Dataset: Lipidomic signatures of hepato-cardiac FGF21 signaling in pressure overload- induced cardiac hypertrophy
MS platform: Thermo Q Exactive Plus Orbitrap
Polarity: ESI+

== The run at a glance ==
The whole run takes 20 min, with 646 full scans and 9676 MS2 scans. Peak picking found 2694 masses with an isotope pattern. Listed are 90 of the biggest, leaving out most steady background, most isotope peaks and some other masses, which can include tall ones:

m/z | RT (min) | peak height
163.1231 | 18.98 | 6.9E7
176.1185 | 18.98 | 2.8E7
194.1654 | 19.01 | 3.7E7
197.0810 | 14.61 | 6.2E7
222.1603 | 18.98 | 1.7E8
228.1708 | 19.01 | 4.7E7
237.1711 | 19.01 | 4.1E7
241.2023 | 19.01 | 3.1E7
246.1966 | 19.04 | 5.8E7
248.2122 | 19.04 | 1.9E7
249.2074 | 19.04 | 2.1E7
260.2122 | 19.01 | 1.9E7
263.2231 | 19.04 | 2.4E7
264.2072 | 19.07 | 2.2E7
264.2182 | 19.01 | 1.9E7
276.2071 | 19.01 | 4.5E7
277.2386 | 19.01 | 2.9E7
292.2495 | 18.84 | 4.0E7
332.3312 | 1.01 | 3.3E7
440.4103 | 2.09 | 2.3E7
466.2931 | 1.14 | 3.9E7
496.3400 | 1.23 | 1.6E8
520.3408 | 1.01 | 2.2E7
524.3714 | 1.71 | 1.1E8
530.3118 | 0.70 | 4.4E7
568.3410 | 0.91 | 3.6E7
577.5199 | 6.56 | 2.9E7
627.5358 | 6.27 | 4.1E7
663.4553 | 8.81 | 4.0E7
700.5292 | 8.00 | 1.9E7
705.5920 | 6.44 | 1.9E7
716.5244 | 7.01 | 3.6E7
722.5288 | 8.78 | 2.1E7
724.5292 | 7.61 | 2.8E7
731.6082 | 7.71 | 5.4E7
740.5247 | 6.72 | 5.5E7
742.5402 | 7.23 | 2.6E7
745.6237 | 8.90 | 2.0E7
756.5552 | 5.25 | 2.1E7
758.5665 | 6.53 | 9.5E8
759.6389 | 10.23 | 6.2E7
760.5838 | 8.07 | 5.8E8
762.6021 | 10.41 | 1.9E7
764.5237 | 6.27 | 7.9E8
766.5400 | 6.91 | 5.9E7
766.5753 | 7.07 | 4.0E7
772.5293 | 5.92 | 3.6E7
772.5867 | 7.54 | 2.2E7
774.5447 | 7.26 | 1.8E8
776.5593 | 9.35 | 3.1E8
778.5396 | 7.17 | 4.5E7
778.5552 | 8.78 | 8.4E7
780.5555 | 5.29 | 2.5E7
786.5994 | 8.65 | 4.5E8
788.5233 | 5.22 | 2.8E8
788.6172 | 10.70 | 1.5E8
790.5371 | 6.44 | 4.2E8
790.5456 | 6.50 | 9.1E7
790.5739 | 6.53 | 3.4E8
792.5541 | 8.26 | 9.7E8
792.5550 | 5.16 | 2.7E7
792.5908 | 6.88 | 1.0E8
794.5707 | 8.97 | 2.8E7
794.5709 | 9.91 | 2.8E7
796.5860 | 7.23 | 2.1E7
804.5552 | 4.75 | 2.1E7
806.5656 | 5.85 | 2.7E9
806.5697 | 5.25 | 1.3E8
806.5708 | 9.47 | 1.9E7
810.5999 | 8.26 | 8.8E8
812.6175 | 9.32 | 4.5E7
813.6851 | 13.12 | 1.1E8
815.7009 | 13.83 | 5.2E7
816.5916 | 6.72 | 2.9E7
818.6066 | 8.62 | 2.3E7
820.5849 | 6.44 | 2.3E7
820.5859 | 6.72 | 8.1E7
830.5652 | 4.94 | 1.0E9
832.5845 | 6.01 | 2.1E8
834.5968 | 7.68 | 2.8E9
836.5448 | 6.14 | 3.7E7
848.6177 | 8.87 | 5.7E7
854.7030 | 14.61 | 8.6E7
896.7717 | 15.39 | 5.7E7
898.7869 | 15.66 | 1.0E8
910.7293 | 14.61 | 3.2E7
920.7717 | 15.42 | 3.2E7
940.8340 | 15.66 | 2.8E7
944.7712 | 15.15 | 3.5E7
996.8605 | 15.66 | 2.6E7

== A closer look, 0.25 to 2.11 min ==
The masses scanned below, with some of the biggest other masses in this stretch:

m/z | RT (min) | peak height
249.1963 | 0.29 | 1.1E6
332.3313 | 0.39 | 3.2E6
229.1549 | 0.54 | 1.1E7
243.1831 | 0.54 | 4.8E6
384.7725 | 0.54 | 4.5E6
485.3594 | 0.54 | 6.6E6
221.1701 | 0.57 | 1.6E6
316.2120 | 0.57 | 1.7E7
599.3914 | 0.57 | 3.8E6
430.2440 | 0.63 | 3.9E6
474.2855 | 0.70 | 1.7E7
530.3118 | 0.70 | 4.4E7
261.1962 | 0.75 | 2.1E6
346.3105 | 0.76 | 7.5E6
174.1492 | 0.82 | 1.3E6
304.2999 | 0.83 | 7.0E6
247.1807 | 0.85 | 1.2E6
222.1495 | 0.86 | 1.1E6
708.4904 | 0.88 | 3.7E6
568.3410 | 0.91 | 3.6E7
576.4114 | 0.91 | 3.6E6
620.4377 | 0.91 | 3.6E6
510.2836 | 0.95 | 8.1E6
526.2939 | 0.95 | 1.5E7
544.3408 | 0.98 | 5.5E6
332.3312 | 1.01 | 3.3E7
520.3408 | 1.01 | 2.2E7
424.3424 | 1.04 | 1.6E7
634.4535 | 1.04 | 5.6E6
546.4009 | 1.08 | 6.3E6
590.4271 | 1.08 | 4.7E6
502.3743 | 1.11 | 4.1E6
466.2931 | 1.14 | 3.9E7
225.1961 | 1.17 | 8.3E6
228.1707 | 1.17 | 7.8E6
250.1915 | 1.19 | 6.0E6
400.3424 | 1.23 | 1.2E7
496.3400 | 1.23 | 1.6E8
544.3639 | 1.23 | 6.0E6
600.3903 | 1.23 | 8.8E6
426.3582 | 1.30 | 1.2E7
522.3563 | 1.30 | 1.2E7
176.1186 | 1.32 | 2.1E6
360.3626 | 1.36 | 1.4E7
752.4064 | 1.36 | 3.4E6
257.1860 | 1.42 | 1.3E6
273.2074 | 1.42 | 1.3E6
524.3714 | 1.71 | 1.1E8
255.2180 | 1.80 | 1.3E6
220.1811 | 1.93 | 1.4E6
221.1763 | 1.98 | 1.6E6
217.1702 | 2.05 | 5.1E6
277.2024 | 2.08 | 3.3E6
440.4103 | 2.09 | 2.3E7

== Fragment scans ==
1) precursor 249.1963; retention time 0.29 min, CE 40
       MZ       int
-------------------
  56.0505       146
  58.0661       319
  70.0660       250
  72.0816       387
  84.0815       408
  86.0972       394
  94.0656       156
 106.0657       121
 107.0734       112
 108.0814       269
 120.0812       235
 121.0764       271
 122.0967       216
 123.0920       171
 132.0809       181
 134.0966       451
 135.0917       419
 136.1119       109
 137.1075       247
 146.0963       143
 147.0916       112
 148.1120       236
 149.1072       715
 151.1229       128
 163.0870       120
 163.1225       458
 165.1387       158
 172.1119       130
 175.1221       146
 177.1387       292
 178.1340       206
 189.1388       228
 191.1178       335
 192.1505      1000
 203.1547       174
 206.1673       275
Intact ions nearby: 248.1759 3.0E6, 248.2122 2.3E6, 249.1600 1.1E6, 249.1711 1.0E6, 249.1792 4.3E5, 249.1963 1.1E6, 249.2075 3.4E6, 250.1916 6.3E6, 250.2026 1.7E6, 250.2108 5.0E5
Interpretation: Small ions: 137.1075 C8H13N2+, 132.0809 C9H10N+, 123.0920 C7H11N2+, 121.0764 C7H9N2+, 108.0814 C7H10N+, 106.0657 C7H8N+, 94.0656 C6H8N+, 86.0972 C5H12N+, 84.0815 C5H10N+, 72.0816 C4H10N+, 70.0660 C4H8N+, 58.0661 C3H8N+, 56.0505 C3H6N+. The spectrum may be mixed.

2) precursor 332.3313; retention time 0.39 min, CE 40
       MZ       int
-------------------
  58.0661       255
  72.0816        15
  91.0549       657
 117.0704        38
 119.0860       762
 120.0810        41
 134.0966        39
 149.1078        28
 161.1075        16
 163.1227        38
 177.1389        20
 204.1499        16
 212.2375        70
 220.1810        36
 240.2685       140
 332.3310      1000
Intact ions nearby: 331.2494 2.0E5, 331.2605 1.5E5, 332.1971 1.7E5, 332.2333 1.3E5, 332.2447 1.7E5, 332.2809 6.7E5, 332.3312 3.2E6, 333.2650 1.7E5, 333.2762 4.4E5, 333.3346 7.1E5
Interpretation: Formula candidates: C23H42N+ 0.82. Assuming C23H42N+: peaks explained: 212.2375 C14H30N+, 119.0860 C9H11+, 117.0704 C9H9+, 91.0549 C7H7+, 58.0661 C3H8N+.

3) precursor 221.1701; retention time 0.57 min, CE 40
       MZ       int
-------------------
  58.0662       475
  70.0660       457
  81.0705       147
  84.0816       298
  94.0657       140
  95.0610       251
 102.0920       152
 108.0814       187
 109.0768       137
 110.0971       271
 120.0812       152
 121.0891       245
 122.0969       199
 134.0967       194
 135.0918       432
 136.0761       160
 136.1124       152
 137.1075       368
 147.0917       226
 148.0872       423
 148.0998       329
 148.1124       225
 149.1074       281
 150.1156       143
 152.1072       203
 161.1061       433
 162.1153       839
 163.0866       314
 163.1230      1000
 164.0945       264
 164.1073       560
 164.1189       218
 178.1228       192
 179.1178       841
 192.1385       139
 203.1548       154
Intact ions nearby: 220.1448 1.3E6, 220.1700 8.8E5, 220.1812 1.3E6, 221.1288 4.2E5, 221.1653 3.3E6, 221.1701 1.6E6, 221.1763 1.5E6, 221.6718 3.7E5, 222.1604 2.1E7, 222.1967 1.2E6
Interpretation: Small ions: 102.0920 C5H12NO+, 58.0662 C3H8N+. The spectrum may be mixed.

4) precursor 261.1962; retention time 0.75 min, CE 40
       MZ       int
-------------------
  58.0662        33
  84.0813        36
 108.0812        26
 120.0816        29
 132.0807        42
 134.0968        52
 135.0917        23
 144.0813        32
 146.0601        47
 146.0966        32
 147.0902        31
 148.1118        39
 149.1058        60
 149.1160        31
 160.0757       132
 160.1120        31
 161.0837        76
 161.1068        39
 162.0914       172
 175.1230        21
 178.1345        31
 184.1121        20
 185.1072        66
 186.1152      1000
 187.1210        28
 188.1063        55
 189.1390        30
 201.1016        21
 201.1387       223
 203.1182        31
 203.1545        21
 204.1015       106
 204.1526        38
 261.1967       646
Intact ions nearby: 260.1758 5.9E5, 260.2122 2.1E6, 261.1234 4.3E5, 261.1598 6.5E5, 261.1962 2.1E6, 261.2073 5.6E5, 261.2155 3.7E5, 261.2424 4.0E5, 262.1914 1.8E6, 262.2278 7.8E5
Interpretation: Composition C16H25N2O+; not identified further. This ion alone may not settle the call. The spectrum may be mixed.

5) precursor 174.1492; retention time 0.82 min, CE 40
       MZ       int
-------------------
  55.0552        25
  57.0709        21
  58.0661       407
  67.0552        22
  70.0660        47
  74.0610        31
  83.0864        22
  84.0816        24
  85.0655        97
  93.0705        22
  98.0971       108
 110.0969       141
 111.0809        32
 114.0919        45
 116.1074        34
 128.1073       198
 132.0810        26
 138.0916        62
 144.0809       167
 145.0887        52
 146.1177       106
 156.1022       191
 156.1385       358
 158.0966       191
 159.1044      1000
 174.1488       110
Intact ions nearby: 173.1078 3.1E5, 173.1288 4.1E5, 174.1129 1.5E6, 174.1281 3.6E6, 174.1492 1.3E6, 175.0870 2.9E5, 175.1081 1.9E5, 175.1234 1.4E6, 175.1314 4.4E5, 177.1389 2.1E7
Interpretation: Likely formula C9H19NO2 ([M+H]+, ion C9H20NO2+). The spectrum may be mixed.

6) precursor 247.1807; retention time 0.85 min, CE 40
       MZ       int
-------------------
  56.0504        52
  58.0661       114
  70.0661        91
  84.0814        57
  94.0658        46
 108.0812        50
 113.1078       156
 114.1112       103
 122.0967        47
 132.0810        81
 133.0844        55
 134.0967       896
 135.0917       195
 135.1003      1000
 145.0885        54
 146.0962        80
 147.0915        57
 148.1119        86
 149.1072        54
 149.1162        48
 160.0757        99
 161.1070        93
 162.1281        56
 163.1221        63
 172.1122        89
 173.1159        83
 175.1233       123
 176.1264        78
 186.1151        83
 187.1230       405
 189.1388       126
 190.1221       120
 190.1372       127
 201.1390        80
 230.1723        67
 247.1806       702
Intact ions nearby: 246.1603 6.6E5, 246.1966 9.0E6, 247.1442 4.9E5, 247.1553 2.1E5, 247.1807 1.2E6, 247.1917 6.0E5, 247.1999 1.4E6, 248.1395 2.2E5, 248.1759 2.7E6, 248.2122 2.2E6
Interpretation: Tentative composition C15H23N2O+. This ion alone may not settle the call. Estimated probability 0.73. The spectrum may be mixed.
Peak formulas, by exact mass: 56.0504 C3H6N+; 58.0661 C3H8N+; 70.0661 C4H8N+; 84.0814 C5H10N+; 94.0658 C6H8N+; 108.0812 C7H10N+; 113.1078 C6H13N2+; 132.0810 C9H10N+; 148.1119 C10H14N+ (C5H9NO lost); 149.1072 C9H13N2+ (C6H10O lost); 160.0757 C10H10NO+ (C5H13N lost); 162.1281 C11H16N+ (C4H7NO lost); 172.1122 C12H14N+ (C3H9NO lost); 175.1233 C11H15N2+ (C4H8O lost); 189.1388 C12H17N2+ (C3H6O lost); 190.1372 C13H18O+•; 201.1390 C13H17N2+ (C2H6O lost); 247.1806 precursor

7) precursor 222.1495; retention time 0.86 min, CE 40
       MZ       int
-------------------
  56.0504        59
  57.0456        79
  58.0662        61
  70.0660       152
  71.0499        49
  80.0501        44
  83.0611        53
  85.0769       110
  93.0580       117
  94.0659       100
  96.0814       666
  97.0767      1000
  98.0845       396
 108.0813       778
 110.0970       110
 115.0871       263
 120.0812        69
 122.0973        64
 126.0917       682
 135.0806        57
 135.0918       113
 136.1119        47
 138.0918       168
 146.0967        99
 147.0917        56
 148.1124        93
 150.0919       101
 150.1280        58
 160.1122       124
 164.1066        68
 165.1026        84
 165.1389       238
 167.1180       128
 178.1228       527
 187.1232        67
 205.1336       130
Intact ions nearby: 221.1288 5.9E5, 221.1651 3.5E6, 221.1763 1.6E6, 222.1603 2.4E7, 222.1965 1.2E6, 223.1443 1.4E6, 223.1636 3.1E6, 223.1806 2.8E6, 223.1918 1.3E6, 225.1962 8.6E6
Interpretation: Tentative composition C13H20NO2+. The call may need more than this one scan. Estimated probability 0.74. The spectrum may be mixed.
Peak formulas, by exact mass: 56.0504 C3H6N+; 58.0662 C3H8N+; 70.0660 C4H8N+; 71.0499 C4H7O+; 80.0501 C5H6N+; 93.0580 C6H7N+•; 94.0659 C6H8N+; 96.0814 C6H10N+; 108.0813 C7H10N+; 110.0970 C7H12N+; 126.0917 C7H12NO+ (C6H8O lost); 136.1119 C9H14N+ (C4H6O2 lost); 138.0918 C8H12NO+ (C5H8O lost); 146.0967 C10H12N+ (C3H8O2 lost); 148.1124 C10H14N+ (C3H6O2 lost); 150.0919 C9H12NO+ (C4H8O lost); 150.1280 C10H16N+ (C3H4O2 lost); 160.1122 C11H14N+ (C2H6O2 lost); 178.1228 C11H16NO+ (C2H4O lost)

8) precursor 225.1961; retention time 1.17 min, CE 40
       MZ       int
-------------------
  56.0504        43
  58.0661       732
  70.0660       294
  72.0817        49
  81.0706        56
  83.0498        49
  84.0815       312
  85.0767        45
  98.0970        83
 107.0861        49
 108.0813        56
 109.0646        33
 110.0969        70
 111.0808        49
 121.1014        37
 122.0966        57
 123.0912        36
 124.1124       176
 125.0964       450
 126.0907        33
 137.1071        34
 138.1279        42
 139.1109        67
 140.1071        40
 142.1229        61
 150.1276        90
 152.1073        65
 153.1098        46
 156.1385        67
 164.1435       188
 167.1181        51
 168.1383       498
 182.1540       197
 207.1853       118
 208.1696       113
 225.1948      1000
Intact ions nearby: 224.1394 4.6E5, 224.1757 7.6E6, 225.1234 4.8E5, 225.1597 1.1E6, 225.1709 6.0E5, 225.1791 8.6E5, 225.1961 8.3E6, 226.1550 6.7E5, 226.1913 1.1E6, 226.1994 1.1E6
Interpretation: Mass differences fit NH3 to 208.1696, H2O to 207.1853. Small ions: 138.1279 C9H16N+, 124.1124 C8H14N+, 121.1014 C9H13+, 111.0808 C7H11O+, 110.0969 C7H12N+, 108.0813 C7H10N+, 107.0861 C8H11+, 98.0970 C6H12N+, 85.0767 C4H9N2+, 84.0815 C5H10N+, 83.0498 C5H7O+, 81.0706 C6H9+, 72.0817 C4H10N+, 70.0660 C4H8N+, 58.0661 C3H8N+, 56.0504 C3H6N+.

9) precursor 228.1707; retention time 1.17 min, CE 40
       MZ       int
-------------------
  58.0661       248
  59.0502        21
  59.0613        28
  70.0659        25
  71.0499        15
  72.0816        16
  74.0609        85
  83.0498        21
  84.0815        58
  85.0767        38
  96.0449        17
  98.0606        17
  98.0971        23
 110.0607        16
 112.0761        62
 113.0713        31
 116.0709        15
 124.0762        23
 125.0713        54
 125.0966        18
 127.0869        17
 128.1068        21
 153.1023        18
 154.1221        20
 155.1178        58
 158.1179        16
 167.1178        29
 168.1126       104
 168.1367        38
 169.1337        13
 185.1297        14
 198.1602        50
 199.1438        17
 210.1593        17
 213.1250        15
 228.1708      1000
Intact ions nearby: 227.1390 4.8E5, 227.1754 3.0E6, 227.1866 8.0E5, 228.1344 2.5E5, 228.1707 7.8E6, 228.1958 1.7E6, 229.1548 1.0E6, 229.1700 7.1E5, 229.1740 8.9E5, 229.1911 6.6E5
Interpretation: Tentative composition C11H22N3O2+. This ion alone may not settle the call. Estimated probability 0.79.
Peak formulas, by exact mass: 58.0661 C3H8N+; 59.0502 C3H7O+; 59.0613 C2H7N2+; 70.0659 C4H8N+; 71.0499 C4H7O+; 72.0816 C4H10N+; 74.0609 C3H8NO+; 83.0498 C5H7O+; 84.0815 C5H10N+; 85.0767 C4H9N2+; 96.0449 C5H6NO+; 98.0606 C5H8NO+; 98.0971 C6H12N+; 110.0607 C6H8NO+; 112.0761 C6H10NO+; 113.0713 C5H9N2O+; 116.0709 C5H10NO2+; 124.0762 C7H10NO+; 125.0713 C6H9N2O+; 125.0966 C8H13O+; 127.0869 C6H11N2O+; 128.1068 C7H14NO+; 153.1023 C8H13N2O+ (C3H9NO lost); 155.1178 C8H15N2O+ (C3H7NO lost); 158.1179 C8H16NO2+ (C3H6N2 lost); 167.1178 C9H15N2O+ (C2H7NO lost); 169.1337 C9H17N2O+ (C2H5NO lost); 185.1297 C9H17N2O2+ (C2H5N lost); 228.1708 precursor

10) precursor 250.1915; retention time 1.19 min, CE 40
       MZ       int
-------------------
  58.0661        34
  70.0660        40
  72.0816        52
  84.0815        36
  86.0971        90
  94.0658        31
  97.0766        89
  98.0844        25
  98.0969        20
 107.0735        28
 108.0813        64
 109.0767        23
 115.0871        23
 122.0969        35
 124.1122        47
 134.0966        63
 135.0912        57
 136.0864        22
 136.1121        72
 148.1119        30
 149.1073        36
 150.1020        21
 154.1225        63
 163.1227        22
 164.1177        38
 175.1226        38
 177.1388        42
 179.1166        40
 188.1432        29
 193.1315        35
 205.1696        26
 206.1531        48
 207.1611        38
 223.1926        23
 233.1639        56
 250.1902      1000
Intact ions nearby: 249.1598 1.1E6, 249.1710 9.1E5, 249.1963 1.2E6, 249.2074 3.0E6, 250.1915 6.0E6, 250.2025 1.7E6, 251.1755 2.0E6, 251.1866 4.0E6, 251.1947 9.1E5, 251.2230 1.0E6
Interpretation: Mass differences fit CH3NO to 205.1696. Small ions: 124.1122 C8H14N+, 115.0871 C5H11N2O+, 109.0767 C6H9N2+, 108.0813 C7H10N+, 98.0969 C6H12N+, 97.0766 C5H9N2+, 94.0658 C6H8N+, 86.0971 C5H12N+, 84.0815 C5H10N+, 72.0816 C4H10N+, 70.0660 C4H8N+, 58.0661 C3H8N+.

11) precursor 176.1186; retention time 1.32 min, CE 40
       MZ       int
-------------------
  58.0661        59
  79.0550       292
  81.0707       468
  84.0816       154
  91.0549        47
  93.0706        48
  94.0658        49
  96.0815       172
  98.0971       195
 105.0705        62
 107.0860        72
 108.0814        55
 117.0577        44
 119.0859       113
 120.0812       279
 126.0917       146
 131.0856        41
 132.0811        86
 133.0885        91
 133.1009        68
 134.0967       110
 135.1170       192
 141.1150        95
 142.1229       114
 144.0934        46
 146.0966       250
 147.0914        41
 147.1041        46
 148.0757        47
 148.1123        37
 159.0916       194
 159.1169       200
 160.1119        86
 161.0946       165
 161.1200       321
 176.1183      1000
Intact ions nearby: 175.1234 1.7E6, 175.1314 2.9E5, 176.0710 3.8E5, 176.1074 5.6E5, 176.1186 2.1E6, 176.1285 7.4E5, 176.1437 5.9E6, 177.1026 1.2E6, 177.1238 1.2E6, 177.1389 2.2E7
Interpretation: Mass differences fit NH3 to 159.0916. Small ions: 148.1123 C10H14N+, 146.0966 C10H12N+, 135.1170 C10H15+, 132.0811 C9H10N+, 131.0856 C10H11+, 119.0859 C9H11+, 108.0814 C7H10N+, 107.0860 C8H11+, 105.0705 C8H9+, 96.0815 C6H10N+, 94.0658 C6H8N+, 93.0706 C7H9+, 91.0549 C7H7+, 81.0707 C6H9+, 79.0550 C6H7+, 58.0661 C3H8N+. The spectrum may be mixed.

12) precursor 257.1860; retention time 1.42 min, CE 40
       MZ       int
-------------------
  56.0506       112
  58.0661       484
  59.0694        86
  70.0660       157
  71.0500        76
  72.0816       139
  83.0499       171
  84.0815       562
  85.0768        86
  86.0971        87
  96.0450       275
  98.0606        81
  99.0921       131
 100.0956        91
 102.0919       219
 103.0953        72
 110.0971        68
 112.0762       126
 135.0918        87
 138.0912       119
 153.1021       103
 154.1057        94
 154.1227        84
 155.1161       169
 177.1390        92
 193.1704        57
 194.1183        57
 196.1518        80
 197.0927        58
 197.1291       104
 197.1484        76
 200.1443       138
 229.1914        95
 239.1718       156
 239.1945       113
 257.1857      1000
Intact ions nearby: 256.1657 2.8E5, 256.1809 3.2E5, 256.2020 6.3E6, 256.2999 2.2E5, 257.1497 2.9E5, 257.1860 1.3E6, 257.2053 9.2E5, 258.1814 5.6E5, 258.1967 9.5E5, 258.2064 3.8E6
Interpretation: Formula candidates: C13H25N2O3+ 0.88. If right, neutral C13H24N2O3, [M+H]+. Assuming C13H25N2O3+: assigned ions: 229.1914 C12H25N2O2+, 197.1291 C10H17N2O2+, 194.1183 C11H16NO2+, 193.1704 C12H21N2+, 177.1390 C11H17N2+, 154.1227 C9H16NO+, 138.0912 C8H12NO+, 112.0762 C6H10NO+, 110.0971 C7H12N+, 102.0919 C5H12NO+, 99.0921 C5H11N2+, 98.0606 C5H8NO+, 96.0450 C5H6NO+, 86.0971 C5H12N+, 85.0768 C4H9N2+, 84.0815 C5H10N+, 83.0499 C5H7O+, 72.0816 C4H10N+, 71.0500 C4H7O+, 70.0660 C4H8N+, 58.0661 C3H8N+, 56.0506 C3H6N+. The spectrum may be mixed.

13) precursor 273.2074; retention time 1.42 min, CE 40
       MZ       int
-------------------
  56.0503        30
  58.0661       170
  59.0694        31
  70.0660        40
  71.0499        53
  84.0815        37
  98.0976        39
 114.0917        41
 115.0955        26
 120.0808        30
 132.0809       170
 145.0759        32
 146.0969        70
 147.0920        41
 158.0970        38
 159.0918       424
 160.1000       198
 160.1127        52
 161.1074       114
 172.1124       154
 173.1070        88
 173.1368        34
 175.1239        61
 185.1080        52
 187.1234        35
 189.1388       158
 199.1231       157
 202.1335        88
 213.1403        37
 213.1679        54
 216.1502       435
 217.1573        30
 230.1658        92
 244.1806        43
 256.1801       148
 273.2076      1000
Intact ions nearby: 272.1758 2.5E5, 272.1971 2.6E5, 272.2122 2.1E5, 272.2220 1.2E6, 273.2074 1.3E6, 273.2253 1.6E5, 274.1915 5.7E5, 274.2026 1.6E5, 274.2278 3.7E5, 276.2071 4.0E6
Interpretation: Small ions: 172.1124 C12H14N+, 160.1127 C11H14N+, 158.0970 C11H12N+, 147.0920 C9H11N2+, 146.0969 C10H12N+, 132.0809 C9H10N+, 98.0976 C6H12N+, 84.0815 C5H10N+, 71.0499 C4H7O+, 70.0660 C4H8N+, 58.0661 C3H8N+, 56.0503 C3H6N+.

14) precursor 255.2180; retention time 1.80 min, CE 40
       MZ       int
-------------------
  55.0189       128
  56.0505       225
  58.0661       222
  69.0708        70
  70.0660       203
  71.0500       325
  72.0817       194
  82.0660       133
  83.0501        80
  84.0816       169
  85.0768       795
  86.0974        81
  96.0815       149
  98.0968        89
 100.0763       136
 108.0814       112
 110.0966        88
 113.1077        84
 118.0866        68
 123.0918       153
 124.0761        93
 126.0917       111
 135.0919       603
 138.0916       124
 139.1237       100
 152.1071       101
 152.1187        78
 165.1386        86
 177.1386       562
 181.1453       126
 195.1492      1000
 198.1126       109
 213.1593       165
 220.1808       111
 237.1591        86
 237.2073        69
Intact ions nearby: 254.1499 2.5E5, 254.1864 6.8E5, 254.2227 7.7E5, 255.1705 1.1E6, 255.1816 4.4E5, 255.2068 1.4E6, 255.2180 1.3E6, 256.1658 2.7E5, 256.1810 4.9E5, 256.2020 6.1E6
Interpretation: Small ions: 152.1187 C8H14N3+, 139.1237 C8H15N2+, 124.0761 C7H10NO+, 123.0918 C7H11N2+, 113.1077 C6H13N2+, 110.0966 C7H12N+, 108.0814 C7H10N+, 100.0763 C5H10NO+, 98.0968 C6H12N+, 96.0815 C6H10N+, 86.0974 C5H12N+, 85.0768 C4H9N2+, 84.0816 C5H10N+, 82.0660 C5H8N+, 72.0817 C4H10N+, 70.0660 C4H8N+, 58.0661 C3H8N+, 56.0505 C3H6N+. The spectrum may be mixed.

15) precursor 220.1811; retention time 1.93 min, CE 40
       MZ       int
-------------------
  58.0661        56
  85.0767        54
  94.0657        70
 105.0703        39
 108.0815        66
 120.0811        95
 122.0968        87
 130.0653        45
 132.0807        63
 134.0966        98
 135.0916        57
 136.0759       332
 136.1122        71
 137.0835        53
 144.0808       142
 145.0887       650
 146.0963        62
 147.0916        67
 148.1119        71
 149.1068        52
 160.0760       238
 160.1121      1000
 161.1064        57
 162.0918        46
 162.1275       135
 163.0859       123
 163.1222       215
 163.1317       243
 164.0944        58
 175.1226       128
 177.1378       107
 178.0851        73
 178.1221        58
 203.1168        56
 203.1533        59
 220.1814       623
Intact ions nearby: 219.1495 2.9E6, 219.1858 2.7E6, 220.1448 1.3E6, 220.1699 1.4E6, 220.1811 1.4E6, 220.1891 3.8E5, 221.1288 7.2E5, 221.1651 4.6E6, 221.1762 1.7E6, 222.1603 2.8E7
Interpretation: Composition C13H22N3+; not identified further. This ion alone may not settle the call. The spectrum may be mixed.

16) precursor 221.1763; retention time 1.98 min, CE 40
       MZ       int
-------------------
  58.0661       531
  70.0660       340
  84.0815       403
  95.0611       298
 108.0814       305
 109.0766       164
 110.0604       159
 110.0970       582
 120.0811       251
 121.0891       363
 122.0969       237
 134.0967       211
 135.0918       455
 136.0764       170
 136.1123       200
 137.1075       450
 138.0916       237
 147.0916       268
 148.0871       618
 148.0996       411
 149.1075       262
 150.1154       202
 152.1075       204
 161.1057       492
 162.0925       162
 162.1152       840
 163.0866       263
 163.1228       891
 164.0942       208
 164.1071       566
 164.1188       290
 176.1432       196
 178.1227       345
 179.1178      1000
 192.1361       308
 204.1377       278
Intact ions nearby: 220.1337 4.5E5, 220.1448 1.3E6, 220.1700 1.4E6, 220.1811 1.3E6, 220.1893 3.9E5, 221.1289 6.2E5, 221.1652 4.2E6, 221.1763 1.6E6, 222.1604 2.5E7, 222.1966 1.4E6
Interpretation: Composition C12H21N4+; not identified further. This ion alone may not settle the call. Estimated probability 0.97. The spectrum may be mixed.
Peak formulas, by exact mass: 58.0661 C3H8N+; 70.0660 C4H8N+; 84.0815 C5H10N+; 95.0611 C5H7N2+; 108.0814 C7H10N+; 109.0766 C6H9N2+; 110.0970 C7H12N+; 121.0891 C8H11N+•; 136.1123 C9H14N+ (C3H7N3 lost); 137.1075 C8H13N2+ (C4H8N2 lost); 138.0916 C6H10N4+•; 147.0916 C9H11N2+ (C3H10N2 lost); 148.0871 C8H10N3+ (C4H11N lost); 148.0996 C9H12N2+•; 149.1075 C9H13N2+ (C3H8N2 lost); 150.1154 C9H14N2+•; 162.1152 C10H14N2+•; 164.1071 C8H12N4+•; 164.1188 C9H14N3+ (C3H7N lost); 178.1227 C9H14N4+•

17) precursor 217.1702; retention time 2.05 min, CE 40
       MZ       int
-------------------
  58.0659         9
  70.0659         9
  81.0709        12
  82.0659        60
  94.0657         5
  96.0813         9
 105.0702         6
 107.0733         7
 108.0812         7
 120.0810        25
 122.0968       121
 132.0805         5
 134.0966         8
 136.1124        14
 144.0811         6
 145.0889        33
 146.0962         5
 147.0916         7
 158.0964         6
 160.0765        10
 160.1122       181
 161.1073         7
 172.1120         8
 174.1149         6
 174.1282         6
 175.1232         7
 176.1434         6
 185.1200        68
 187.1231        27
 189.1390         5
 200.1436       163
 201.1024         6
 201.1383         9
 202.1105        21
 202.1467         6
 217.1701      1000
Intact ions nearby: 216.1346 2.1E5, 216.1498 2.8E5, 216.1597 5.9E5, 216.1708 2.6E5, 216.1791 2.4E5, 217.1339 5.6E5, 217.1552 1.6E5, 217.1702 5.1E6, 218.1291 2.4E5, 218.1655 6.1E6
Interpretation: Likely formula C14H20N2 ([M+H]+, ion C14H21N2+). Estimated probability 0.86.
Peak formulas, by exact mass: 58.0659 C3H8N+; 70.0659 C4H8N+; 81.0709 C6H9+; 82.0659 C5H8N+; 96.0813 C6H10N+; 136.1124 C9H14N+ (C5H7N lost); 145.0889 C10H11N+•; 160.1122 C11H14N+ (C3H7N lost); 185.1200 C13H15N+•; 187.1231 C12H15N2+ (C2H6 lost); 200.1436 C14H18N+ (NH3 lost); 217.1701 precursor

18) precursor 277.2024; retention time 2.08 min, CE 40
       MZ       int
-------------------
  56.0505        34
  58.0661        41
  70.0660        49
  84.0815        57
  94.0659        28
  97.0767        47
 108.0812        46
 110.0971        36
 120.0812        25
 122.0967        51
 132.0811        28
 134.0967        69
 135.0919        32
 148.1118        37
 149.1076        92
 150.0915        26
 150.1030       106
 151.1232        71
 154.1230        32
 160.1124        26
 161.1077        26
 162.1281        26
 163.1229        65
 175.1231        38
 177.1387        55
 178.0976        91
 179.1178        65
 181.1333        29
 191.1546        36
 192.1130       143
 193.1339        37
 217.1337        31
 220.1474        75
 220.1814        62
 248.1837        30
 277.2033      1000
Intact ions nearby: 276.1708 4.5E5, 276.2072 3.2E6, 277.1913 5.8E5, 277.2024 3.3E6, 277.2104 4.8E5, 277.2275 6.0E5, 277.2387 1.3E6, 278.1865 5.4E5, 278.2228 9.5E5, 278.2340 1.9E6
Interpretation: Small ions: 162.1281 C11H16N+, 161.1077 C10H13N2+, 160.1124 C11H14N+, 151.1232 C9H15N2+, 150.1030 C8H12N3+, 149.1076 C9H13N2+, 132.0811 C9H10N+, 110.0971 C7H12N+, 108.0812 C7H10N+, 97.0767 C5H9N2+, 94.0659 C6H8N+, 84.0815 C5H10N+, 70.0660 C4H8N+, 58.0661 C3H8N+, 56.0505 C3H6N+. The spectrum may be mixed.

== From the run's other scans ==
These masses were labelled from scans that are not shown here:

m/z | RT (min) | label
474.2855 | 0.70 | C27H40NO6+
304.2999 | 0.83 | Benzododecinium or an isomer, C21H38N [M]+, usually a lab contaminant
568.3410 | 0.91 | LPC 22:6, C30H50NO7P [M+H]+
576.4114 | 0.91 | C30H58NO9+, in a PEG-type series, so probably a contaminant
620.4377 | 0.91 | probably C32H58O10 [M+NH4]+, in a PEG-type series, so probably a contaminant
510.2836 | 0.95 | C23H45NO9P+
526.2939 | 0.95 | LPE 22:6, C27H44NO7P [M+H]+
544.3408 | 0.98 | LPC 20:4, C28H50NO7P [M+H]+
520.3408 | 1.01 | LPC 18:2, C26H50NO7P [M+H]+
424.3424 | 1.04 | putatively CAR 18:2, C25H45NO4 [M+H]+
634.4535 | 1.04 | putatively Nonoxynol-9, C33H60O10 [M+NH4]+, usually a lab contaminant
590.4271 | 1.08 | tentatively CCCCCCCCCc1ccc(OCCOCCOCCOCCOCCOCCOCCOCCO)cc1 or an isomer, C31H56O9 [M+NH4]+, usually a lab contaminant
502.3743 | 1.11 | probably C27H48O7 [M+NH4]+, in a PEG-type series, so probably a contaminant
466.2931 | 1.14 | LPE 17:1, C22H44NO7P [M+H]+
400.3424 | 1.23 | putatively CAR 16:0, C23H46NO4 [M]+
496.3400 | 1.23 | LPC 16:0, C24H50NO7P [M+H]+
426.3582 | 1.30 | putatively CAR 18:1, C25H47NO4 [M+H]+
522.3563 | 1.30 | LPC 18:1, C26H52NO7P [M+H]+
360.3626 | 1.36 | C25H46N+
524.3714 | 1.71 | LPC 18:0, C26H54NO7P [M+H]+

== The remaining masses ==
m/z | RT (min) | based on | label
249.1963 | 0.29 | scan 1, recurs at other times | unknown (perhaps background, or a peak's tail)
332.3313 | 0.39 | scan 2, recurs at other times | unknown (perhaps background, or a peak's tail)
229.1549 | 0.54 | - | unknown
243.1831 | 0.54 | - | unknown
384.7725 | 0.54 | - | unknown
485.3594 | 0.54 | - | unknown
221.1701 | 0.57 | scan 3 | unknown
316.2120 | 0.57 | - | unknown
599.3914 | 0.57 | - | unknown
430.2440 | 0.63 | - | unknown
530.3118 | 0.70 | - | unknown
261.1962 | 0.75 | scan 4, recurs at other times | probably C16H25N2O+ (the spectrum may be mixed) (perhaps background, or a peak's tail)
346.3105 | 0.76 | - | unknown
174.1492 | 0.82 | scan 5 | probably C9H19NO2 [M+H]+ (the spectrum may be mixed)
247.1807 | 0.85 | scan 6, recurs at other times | tentatively C15H23N2O+ (the spectrum may be mixed) (perhaps background, or a peak's tail)
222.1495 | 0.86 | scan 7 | tentatively C13H20NO2+ (the spectrum may be mixed)
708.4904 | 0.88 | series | probably a PEG-type polymer or detergent, in a series 44.026 Da apart in neutral mass
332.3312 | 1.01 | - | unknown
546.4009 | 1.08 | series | probably a PEG-type polymer or detergent, in a series 44.026 Da apart in neutral mass
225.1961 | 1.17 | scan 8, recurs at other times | unknown (perhaps background, or a peak's tail)
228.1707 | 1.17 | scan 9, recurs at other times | tentatively C11H22N3O2+ (perhaps background, or a peak's tail)
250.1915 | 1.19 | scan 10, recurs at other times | unknown (perhaps background, or a peak's tail)
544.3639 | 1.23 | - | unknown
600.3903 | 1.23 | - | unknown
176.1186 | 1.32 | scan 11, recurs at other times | unknown (perhaps background, or a peak's tail)
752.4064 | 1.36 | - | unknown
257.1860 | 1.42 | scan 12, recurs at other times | unknown (perhaps background, or a peak's tail)
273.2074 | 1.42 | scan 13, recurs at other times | unknown (perhaps background, or a peak's tail)
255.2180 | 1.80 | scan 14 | unknown
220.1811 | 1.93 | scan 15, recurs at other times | probably C13H22N3+ (the spectrum may be mixed) (perhaps background, or a peak's tail)
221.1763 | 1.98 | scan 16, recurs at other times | probably C12H21N4+ (the spectrum may be mixed) (perhaps background, or a peak's tail)
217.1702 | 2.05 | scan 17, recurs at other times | probably C14H20N2 [M+H]+ (perhaps background, or a peak's tail)
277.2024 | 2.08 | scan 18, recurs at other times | unknown (perhaps background, or a peak's tail)
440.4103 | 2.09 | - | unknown